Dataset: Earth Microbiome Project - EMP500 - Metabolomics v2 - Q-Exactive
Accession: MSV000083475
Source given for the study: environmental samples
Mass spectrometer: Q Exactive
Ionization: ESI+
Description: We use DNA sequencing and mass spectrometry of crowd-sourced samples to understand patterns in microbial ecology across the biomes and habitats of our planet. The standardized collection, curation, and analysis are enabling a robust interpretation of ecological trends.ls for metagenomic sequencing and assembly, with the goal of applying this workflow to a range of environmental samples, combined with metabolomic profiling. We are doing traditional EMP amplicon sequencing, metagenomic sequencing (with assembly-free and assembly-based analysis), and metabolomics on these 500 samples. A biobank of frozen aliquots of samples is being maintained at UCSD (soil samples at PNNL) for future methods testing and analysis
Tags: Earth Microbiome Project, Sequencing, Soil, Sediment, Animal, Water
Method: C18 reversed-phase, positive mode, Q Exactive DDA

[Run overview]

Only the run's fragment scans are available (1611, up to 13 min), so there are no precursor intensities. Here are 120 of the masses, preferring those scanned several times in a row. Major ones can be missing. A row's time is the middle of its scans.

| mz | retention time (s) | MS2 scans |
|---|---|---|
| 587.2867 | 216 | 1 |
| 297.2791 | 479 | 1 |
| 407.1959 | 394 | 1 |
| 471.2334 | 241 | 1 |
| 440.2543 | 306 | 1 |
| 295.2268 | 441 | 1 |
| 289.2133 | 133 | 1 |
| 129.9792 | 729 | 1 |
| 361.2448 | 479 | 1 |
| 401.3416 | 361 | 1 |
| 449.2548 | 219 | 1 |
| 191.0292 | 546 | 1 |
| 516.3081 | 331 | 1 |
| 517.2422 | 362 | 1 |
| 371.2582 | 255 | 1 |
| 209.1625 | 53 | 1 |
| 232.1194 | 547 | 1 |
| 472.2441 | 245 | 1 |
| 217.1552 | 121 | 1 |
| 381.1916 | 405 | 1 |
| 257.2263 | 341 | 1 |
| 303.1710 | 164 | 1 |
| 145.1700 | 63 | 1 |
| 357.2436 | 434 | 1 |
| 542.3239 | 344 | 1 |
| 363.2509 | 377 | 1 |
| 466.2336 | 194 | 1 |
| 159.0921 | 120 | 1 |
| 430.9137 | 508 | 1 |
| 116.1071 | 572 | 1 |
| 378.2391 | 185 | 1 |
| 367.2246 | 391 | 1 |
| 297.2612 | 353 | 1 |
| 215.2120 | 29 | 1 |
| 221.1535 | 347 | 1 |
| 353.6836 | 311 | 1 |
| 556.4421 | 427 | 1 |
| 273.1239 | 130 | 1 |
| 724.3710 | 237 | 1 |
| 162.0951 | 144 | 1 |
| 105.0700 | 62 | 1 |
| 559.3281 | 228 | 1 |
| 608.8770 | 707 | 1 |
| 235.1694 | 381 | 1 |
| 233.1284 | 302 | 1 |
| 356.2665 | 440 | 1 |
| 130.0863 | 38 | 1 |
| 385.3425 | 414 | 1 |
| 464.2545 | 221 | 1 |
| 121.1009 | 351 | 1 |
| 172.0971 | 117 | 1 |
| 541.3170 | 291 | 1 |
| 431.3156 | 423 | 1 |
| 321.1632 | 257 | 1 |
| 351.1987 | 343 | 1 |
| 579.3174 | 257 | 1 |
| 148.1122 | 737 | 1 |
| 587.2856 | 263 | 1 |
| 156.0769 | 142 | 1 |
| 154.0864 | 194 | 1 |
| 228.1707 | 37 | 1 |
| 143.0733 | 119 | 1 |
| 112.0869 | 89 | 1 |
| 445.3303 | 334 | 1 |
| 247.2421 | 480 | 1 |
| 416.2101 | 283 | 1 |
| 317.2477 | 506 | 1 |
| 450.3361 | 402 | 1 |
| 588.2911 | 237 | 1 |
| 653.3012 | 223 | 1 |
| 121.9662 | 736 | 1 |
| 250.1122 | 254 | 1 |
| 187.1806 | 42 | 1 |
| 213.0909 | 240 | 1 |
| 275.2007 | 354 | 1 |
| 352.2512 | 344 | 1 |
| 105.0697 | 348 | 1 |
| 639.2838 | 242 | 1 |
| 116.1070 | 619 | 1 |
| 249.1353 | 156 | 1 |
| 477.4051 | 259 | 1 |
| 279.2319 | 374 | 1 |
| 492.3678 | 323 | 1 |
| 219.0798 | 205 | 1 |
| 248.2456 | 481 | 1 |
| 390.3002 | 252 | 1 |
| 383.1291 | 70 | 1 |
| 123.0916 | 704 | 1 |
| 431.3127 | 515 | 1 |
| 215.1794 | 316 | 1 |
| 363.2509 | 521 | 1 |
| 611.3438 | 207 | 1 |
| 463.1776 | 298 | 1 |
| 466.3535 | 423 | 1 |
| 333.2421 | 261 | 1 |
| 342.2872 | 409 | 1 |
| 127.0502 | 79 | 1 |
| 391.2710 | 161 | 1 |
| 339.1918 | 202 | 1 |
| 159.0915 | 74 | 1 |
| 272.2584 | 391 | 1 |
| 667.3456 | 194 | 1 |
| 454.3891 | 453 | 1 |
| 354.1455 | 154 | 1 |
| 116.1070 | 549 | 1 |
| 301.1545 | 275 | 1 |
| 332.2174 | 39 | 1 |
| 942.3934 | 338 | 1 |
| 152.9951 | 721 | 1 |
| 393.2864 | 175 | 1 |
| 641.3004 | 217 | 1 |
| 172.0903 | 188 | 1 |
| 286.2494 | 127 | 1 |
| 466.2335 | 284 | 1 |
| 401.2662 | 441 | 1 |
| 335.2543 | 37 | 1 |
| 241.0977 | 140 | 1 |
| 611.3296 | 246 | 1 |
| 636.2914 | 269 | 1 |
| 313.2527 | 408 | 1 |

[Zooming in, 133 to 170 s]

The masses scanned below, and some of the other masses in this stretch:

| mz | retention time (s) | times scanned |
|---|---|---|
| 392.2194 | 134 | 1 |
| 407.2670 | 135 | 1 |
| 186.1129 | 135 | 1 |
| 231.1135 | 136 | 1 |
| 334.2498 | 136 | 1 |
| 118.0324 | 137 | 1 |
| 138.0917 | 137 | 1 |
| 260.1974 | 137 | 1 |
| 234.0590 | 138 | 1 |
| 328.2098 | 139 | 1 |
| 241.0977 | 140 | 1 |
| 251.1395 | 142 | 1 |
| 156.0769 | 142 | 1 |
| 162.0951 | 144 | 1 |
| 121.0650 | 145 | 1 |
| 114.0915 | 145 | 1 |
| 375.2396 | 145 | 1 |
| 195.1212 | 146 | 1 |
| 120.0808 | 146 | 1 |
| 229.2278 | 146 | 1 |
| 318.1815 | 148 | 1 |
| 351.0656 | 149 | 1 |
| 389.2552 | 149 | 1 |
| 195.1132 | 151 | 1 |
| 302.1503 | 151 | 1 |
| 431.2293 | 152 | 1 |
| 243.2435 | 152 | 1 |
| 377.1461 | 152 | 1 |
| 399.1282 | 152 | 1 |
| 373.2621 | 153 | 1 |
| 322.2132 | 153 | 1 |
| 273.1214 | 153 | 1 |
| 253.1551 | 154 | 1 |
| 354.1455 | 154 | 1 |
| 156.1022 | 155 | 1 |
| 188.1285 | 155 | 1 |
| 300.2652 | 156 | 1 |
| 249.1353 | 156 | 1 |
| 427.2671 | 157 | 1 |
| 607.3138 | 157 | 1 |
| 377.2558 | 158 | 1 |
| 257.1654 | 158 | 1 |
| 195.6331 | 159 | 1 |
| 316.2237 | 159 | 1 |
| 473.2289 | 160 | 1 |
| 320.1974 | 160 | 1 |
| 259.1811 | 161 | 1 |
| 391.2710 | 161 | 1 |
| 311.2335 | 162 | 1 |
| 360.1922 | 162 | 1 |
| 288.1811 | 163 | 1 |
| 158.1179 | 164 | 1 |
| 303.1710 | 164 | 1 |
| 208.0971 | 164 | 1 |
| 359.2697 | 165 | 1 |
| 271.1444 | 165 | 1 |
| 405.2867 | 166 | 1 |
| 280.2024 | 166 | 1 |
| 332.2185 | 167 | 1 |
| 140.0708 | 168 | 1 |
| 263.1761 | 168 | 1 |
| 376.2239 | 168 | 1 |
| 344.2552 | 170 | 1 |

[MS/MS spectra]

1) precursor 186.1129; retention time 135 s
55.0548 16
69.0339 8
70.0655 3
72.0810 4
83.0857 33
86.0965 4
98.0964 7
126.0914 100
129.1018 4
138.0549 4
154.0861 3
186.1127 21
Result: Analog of Levetiracetam acid (CCC(C(=O)O)N1CCCC1=O); mass difference +14.0157, +CH2. That gives C9H15NO3 ([M+H]+). Likely change: one more CH2 (methylated form or homolog). The scaffold is a hypothesis.
Fragment ions:
- 186.1127 precursor
- 154.0861 C8H12NO2+ loss of CH4O
- 126.0914 C7H12NO+ loss of C2H4O2
- 98.0964 C6H12N+ loss of C3H4O3
- 83.0857 C6H11+
- 72.0810 C4H10N+
- 70.0655 C4H8N+
- 69.0339 C4H5O+
- 55.0548 C4H7+

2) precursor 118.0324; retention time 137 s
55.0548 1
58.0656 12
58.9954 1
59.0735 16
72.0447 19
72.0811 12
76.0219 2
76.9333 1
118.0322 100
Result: The ion is C4H8NOS+. Confidence 0.97.
Structure candidates, most likely first:
- Cysteine methyl ester, COC(=O)C(N)CS as [M+H-H2O]+: 0.05
- N-(2-sulfanylideneethyl)acetamide, CC(=O)NCC=S as [M+H]+: 0.04
- N-(2-hydroxyethylsulfanyl)acetamide, CC(=O)NSCCO as [M+H-H2O]+: 0.03
- none of these: 0.88
Fragment ions:
- 118.0322 precursor
- 76.0219 C2H6NS+ loss of C2H2O
- 72.0447 C3H6NO+ loss of CH2S
- 58.9954 C2H3S+ loss of C2H5NO
- 58.0656 C3H8N+ loss of COS
- 55.0548 C4H7+ loss of HNOS

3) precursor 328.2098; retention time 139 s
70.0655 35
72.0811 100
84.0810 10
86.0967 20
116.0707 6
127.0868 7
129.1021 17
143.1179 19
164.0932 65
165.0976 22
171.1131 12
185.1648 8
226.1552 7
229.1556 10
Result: Fragments with one fitting formula: 164.0932 C7H10N5+, 143.1179 C7H15N2O+, 129.1021 C6H13N2O+, 127.0868 C6H11N2O+, 116.0707 C5H10NO2+, 86.0967 C5H12N+, 84.0810 C5H10N+, 72.0811 C4H10N+, 70.0655 C4H8N+. Possible markers: 86.0967 (leucine or isoleucine immonium), 70.0655 (proline immonium). No confident formula. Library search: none.

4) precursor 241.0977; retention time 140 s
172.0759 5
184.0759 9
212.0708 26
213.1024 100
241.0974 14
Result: C14H13N2O2+ fits the precursor's mass; [M+H]+ of C14H12N2O2. Structure not assigned.
Fragment ions:
- 241.0974 precursor
- 213.1024 C13H13N2O+ loss of CO
- 212.0708 C13H10NO2+ loss of CH3N
- 184.0759 C12H10NO+ loss of C2H3NO
- 172.0759 C11H10NO+ loss of C3H3NO

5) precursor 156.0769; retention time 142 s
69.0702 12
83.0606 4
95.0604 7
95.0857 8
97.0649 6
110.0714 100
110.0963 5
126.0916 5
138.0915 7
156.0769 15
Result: Likely formula C6H9N3O2 ([M+H]+, ion C6H10N3O2+). Confidence 1.00.
Structure candidates for C6H9N3O2 [M+H]+, most likely first:
- histidine, NC(Cc1c[nH]cn1)C(=O)O: 0.12
- none of these: 0.88
Fragment ions:
- 156.0769 precursor
- 110.0714 C5H8N3+ loss of CH2O2
- 95.0604 C5H7N2+ loss of CH3NO2
- 69.0702 C5H9+ loss of CHN3O2

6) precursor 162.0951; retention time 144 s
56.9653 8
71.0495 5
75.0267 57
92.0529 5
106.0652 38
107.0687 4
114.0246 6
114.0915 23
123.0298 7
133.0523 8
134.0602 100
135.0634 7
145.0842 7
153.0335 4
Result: Neutral losses: CH4S to 114.0915. Fragments with one fitting formula: 114.0915 C6H12NO+, 71.0495 C4H7O+. No confident formula. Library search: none.

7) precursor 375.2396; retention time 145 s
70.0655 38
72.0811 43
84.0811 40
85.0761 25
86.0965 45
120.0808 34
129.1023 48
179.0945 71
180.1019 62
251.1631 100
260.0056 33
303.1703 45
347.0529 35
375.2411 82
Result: Fragments with one fitting formula: 129.1023 C6H13N2O+, 120.0808 C8H10N+, 86.0965 C5H12N+, 85.0761 C4H9N2+, 84.0811 C5H10N+, 72.0811 C4H10N+, 70.0655 C4H8N+. Possible markers: 120.0808 (phenylalanine immonium), 86.0965 (leucine or isoleucine immonium), 84.0811 (lysine or pipecolate immonium). Candidate ion formulas, none certain: C20H31N4O3+, score 0.16. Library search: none.

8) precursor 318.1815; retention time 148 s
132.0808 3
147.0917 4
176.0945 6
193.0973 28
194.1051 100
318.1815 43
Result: Best ion formula, uncertain: C17H24N3O3+. Confidence 0.82.
Fragment ions:
- 318.1815 precursor
- 194.1051 C10H14N2O2+•
- 193.0973 C10H13N2O2+
- 147.0917 C9H11N2+

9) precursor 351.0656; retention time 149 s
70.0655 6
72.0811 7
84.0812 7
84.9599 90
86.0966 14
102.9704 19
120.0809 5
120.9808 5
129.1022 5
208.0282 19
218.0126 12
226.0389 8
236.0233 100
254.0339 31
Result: Fragments with one fitting formula: 129.1022 C6H13N2O+, 86.0966 C5H12N+, 84.0812 C5H10N+, 72.0811 C4H10N+, 70.0655 C4H8N+. No confident formula. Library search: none.

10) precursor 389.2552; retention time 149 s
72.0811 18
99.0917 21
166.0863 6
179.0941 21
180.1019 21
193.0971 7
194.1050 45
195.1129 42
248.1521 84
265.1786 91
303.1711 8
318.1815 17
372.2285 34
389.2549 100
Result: Best ion formula, uncertain: C21H33N4O3+. This ion alone may not settle the call. Confidence 0.79.
Fragment ions:
- 389.2549 precursor
- 372.2285 C21H30N3O3+ loss of NH3
- 318.1815 C17H24N3O3+ loss of C4H9N
- 303.1711 C17H23N2O3+ loss of C4H10N2
- 265.1786 C14H23N3O2+•
- 248.1521 C14H20N2O2+•
- 195.1129 C10H15N2O2+
- 194.1050 C10H14N2O2+•
- 193.0971 C10H13N2O2+
- 180.1019 C10H14NO2+
- 179.0941 C10H13NO2+•
- 166.0863 C9H12NO2+
- 99.0917 C5H11N2+
- 72.0811 C4H10N+

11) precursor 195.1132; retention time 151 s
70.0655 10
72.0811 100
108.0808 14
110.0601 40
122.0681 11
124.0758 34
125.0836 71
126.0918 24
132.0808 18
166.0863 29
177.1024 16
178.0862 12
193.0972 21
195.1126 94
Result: The ion is C10H15N2O2+. Confidence 0.93.
Fragment ions:
- 195.1126 precursor
- 178.0862 C10H12NO2+ loss of NH3
- 177.1024 C10H13N2O+ loss of H2O
- 166.0863 C9H12NO2+ loss of CH3N
- 132.0808 C9H10N+ loss of CH5NO2
- 126.0918 C7H12NO+ loss of C3H3NO
- 124.0758 C7H10NO+ loss of C3H5NO
- 110.0601 C6H8NO+ loss of C4H7NO
- 108.0808 C7H10N+ loss of C3H5NO2
- 72.0811 C4H10N+
- 70.0655 C4H8N+

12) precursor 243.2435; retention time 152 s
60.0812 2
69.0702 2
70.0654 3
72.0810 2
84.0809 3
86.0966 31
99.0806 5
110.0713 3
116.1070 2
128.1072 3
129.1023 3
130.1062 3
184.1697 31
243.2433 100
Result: The ion is C14H31N2O+. Confidence 0.99.
Structure candidates for C14H31N2O [M]+, most likely first:
- CCCCCC(=O)NCCCCC[N+](C)(C)C (in silico): 0.12
- none of these: 0.88
Fragment ions:
- 243.2433 precursor
- 184.1697 C11H22NO+ loss of C3H9N
- 129.1023 C6H13N2O+
- 128.1072 C7H14NO+
- 116.1070 C6H14NO+
- 99.0806 C6H11O+
- 86.0966 C5H12N+
- 84.0809 C5H10N+
- 72.0810 C4H10N+
- 70.0654 C4H8N+
- 69.0702 C5H9+
- 60.0812 C3H10N+

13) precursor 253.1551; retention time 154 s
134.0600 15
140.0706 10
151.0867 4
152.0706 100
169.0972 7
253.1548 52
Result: Likely formula C13H20N2O3 ([M+H]+, ion C13H21N2O3+). Confidence 0.95. Class: Pyridines and derivatives.
Fragment ions:
- 253.1548 precursor
- 169.0972 C8H13N2O2+ loss of C5H8O
- 152.0706 C8H10NO2+
- 140.0706 C7H10NO2+
- 134.0600 C8H8NO+

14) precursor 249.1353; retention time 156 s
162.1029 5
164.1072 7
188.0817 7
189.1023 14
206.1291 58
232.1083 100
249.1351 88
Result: Ion C12H17N4O2+; neutral C12H16N4O2, RDBE 7; structure open.
Fragment ions:
- 249.1351 precursor
- 232.1083 C12H14N3O2+ loss of NH3
- 206.1291 C11H16N3O+ loss of HNCO
- 189.1023 C11H13N2O+ loss of CH4N2O
- 188.0817 C10H10N3O+ loss of C2H7NO
- 164.1072 C10H14NO+ loss of C2H3N3O
- 162.1029 C9H12N3+ loss of C3H5NO2

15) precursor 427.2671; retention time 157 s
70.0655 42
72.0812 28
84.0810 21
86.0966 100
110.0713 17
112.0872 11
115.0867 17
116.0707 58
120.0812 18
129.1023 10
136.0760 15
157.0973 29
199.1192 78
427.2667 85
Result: Likely formula C19H34N6O5 ([M+H]+, ion C19H35N6O5+). Confidence 0.95.
Fragment ions:
- 427.2667 precursor
- 199.1192 C8H15N4O2+
- 157.0973 C7H13N2O2+
- 136.0760 C8H10NO+
- 129.1023 C6H13N2O+
- 120.0812 C8H10N+
- 116.0707 C5H10NO2+
- 115.0867 C5H11N2O+
- 112.0872 C5H10N3+
- 110.0713 C5H8N3+
- 86.0966 C5H12N+
- 84.0810 C5H10N+
- 72.0812 C4H10N+
- 70.0655 C4H8N+

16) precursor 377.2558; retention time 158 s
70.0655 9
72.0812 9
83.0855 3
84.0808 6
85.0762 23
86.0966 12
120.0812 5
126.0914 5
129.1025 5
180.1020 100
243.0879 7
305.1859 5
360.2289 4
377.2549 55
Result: Candidate ion formulas, none certain: C20H33N4O3+, score 0.64. If C20H33N4O3+: assigned product ions: 360.2289 C20H30N3O3+, 305.1859 C17H25N2O3+, 180.1020 C10H14NO2+, 129.1025 C6H13N2O+, 126.0914 C7H12NO+, 120.0812 C8H10N+, 86.0966 C5H12N+, 85.0762 C4H9N2+, 84.0808 C5H10N+, 72.0812 C4H10N+, 70.0655 C4H8N+. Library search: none.

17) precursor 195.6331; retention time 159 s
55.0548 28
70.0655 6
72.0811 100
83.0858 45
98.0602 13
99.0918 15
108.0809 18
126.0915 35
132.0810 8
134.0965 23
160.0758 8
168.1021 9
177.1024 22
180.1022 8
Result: No confident formula. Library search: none.

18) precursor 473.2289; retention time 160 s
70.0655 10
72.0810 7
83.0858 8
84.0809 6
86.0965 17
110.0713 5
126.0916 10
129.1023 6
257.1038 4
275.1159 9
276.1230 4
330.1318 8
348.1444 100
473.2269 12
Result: Fragments with one fitting formula: 129.1023 C6H13N2O+, 126.0916 C7H12NO+, 110.0713 C5H8N3+, 86.0965 C5H12N+, 84.0809 C5H10N+, 83.0858 C6H11+, 72.0810 C4H10N+, 70.0655 C4H8N+. Possible markers: 86.0965 (leucine or isoleucine immonium). Candidate ion formulas, none certain: C25H33N2O7+, score 0.10. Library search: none.

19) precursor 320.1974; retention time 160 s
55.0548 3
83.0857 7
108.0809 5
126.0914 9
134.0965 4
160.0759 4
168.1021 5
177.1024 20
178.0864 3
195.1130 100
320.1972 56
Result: Candidate ion formulas, none certain: C17H26N3O3+, score 0.90. The first would be C17H25N3O3 as [M+H]+. If C17H26N3O3+: assigned ions: 195.1130 C10H15N2O2+, 177.1024 C10H13N2O+, 168.1021 C9H14NO2+, 134.0965 C9H12N+, 126.0914 C7H12NO+, 108.0809 C7H10N+, 83.0857 C6H11+. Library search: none.

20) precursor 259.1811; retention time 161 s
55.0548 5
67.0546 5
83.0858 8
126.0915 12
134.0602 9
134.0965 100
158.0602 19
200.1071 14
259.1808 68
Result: Neutral losses: C3H9N to 200.1071. Candidate ion formulas, none certain: C16H23N2O+, score 0.54. If C16H23N2O+: peaks explained: 200.1071 C13H14NO+, 158.0602 C10H8NO+, 134.0965 C9H12N+, 134.0602 C8H8NO+, 126.0915 C7H12NO+, 83.0858 C6H11+, 67.0546 C5H7+, 55.0548 C4H7+. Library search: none.

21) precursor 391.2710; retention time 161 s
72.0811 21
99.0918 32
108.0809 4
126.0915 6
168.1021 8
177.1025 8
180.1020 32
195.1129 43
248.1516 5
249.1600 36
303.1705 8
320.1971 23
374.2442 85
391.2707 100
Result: Level 4: C21H34N4O3 | [M+H]+.
Fragment ions:
- 391.2707 precursor
- 374.2442 C21H32N3O3+ loss of NH3
- 320.1971 C17H26N3O3+ loss of C4H9N
- 303.1705 C17H23N2O3+ loss of C4H12N2
- 249.1600 C14H21N2O2+
- 195.1129 C10H15N2O2+
- 180.1020 C10H14NO2+
- 177.1025 C10H13N2O+
- 168.1021 C9H14NO2+
- 126.0915 C7H12NO+
- 108.0809 C7H10N+
- 99.0918 C5H11N2+
- 72.0811 C4H10N+

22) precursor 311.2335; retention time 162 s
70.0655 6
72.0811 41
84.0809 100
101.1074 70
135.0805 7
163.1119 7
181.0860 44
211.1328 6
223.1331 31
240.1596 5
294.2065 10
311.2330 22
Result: Formula C17H30N2O3 ([M+H]+), rings plus double bonds: 4. No structure assigned.
Fragment ions:
- 311.2330 precursor
- 294.2065 C17H28NO3+ loss of NH3
- 240.1596 C13H22NO3+ loss of C4H9N
- 223.1331 C13H19O3+ loss of C4H12N2
- 211.1328 C12H19O3+
- 181.0860 C10H13O3+
- 163.1119 C11H15O+
- 135.0805 C9H11O+
- 101.1074 C5H13N2+
- 84.0809 C5H10N+
- 72.0811 C4H10N+
- 70.0655 C4H8N+

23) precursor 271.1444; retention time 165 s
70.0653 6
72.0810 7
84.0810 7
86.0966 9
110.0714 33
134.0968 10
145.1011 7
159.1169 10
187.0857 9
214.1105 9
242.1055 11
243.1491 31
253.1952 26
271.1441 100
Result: Best ion formula, uncertain: C16H19N2O2+. This ion alone may not settle the call. Confidence 0.62.
Fragment ions:
- 271.1441 precursor
- 243.1491 C15H19N2O+ loss of CO
- 242.1055 C14H14N2O2+•
- 214.1105 C13H14N2O+•
- 187.0857 C11H11N2O+ loss of C5H8O
- 159.1169 C12H15+
- 145.1011 C11H13+
- 134.0968 C9H12N+
- 86.0966 C5H12N+
- 84.0810 C5H10N+
- 72.0810 C4H10N+
- 70.0653 C4H8N+

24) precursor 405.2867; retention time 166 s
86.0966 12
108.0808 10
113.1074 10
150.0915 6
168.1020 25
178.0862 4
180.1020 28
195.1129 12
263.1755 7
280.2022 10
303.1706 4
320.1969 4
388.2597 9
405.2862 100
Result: Best ion formula, uncertain: C22H37N4O3+. Confidence 0.78.
Fragment ions:
- 405.2862 precursor
- 388.2597 C22H34N3O3+ loss of NH3
- 320.1969 C17H26N3O3+ loss of C5H11N
- 303.1706 C17H23N2O3+
- 280.2022 C15H26N3O2+
- 263.1755 C15H23N2O2+
- 195.1129 C10H15N2O2+
- 180.1020 C10H14NO2+
- 178.0862 C10H12NO2+
- 168.1020 C9H14NO2+
- 150.0915 C9H12NO+
- 113.1074 C6H13N2+
- 108.0808 C7H10N+
- 86.0966 C5H12N+

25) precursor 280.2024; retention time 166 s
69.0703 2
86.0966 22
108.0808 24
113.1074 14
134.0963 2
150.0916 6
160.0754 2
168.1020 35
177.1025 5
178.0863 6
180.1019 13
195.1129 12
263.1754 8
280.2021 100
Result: Precursor ion composition C15H26N3O2+; no structure assigned.
Fragment ions:
- 280.2021 precursor
- 263.1754 C15H23N2O2+ loss of NH3
- 195.1129 C10H15N2O2+ loss of C5H11N
- 180.1019 C10H14NO2+
- 178.0863 C10H12NO2+
- 177.1025 C10H13N2O+
- 168.1020 C9H14NO2+
- 150.0916 C9H12NO+
- 134.0963 C9H12N+
- 113.1074 C6H13N2+
- 108.0808 C7H10N+
- 86.0966 C5H12N+
- 69.0703 C5H9+

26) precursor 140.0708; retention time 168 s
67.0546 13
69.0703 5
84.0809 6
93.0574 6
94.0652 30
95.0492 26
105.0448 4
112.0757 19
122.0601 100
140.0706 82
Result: Level 3: related to the [M+H]+ ion of Loroquine, O=C1CCn2ccc(CO)c21, with -C (-12.0000 Da). Ion C7H10NO2+, neutral C7H9NO2. The link is tentative.
Fragment ions:
- 140.0706 precursor
- 122.0601 C7H8NO+ loss of H2O
- 112.0757 C6H10NO+ loss of CO
- 95.0492 C6H7O+ loss of CH3NO
- 94.0652 C6H8N+ loss of CH2O2
- 84.0809 C5H10N+ loss of C2O2
- 67.0546 C5H7+ loss of C2H3NO2

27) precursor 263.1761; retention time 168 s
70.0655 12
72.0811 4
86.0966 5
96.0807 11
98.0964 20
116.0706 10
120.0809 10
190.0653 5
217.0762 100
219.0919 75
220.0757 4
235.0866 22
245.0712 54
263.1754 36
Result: Fragments with one fitting formula: 120.0809 C8H10N+, 116.0706 C5H10NO2+, 98.0964 C6H12N+, 96.0807 C6H10N+, 86.0966 C5H12N+, 70.0655 C4H8N+. No confident formula. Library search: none.

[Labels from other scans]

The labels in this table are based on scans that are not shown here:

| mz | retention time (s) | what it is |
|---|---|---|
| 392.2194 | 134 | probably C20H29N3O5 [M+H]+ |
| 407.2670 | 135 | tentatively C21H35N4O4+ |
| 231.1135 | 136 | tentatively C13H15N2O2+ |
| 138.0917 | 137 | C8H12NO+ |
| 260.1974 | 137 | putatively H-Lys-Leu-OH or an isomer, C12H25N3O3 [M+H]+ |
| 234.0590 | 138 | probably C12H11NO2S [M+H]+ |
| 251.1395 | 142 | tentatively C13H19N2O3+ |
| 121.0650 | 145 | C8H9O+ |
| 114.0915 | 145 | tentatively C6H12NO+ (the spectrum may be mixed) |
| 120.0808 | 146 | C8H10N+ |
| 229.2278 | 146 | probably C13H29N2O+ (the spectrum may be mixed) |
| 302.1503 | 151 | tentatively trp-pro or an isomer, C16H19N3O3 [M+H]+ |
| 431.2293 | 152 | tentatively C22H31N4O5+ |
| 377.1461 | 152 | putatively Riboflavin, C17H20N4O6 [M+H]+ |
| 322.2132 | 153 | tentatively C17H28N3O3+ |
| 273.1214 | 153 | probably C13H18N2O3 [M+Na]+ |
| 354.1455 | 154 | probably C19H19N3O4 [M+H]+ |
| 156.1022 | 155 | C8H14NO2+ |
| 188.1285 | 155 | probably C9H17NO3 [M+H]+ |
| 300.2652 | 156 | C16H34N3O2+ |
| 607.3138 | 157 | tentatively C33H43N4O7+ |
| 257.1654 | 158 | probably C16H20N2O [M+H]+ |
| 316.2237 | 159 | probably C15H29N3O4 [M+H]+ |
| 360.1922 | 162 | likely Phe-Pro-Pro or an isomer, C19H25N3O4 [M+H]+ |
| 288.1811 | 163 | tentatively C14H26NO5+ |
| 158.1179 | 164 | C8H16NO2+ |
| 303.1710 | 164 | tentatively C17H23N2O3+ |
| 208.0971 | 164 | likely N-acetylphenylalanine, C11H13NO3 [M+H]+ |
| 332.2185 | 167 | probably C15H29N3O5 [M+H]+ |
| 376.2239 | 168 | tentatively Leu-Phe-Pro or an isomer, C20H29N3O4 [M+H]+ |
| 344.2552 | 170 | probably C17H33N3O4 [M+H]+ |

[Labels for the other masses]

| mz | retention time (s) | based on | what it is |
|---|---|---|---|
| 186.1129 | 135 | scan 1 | probably C9H15NO3 [M+H]+ |
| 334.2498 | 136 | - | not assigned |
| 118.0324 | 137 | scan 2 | C4H8NOS+ |
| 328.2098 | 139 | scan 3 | not assigned |
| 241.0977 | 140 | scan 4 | probably C14H12N2O2 [M+H]+ |
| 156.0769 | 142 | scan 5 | probably C6H9N3O2 [M+H]+ |
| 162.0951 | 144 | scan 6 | not assigned |
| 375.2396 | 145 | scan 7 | not assigned |
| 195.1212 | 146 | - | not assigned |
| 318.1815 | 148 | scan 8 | tentatively C17H24N3O3+ |
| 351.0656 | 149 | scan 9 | not assigned |
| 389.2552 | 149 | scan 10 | tentatively C21H33N4O3+ |
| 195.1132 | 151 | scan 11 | C10H15N2O2+ |
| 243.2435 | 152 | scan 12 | C14H31N2O+ |
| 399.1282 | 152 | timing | probably [M+Na]+ of the molecule that gives 377.1461 (putatively Riboflavin) |
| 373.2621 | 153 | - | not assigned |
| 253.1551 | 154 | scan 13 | probably C13H20N2O3 [M+H]+ |
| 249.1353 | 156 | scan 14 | C12H17N4O2+ |
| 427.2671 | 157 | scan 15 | probably C19H34N6O5 [M+H]+ |
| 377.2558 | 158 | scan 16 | not assigned |
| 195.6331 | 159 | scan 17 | not assigned |
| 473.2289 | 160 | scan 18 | not assigned |
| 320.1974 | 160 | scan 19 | not assigned |
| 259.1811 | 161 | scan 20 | not assigned |
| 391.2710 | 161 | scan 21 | probably C21H34N4O3 [M+H]+ |
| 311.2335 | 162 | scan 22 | probably C17H30N2O3 [M+H]+ |
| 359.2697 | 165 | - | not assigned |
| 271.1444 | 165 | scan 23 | tentatively C16H19N2O2+ |
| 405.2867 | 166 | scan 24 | tentatively C22H37N4O3+ |
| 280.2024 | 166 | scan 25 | C15H26N3O2+ |
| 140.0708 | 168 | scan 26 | probably C7H9NO2 [M+H]+ |
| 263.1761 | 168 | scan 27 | not assigned |

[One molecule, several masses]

- At 152 s, 2 masses probably come from one molecule, putatively Riboflavin (C17H20N4O6): 377.1461 [M+H]+ and 399.1282 [M+Na]+.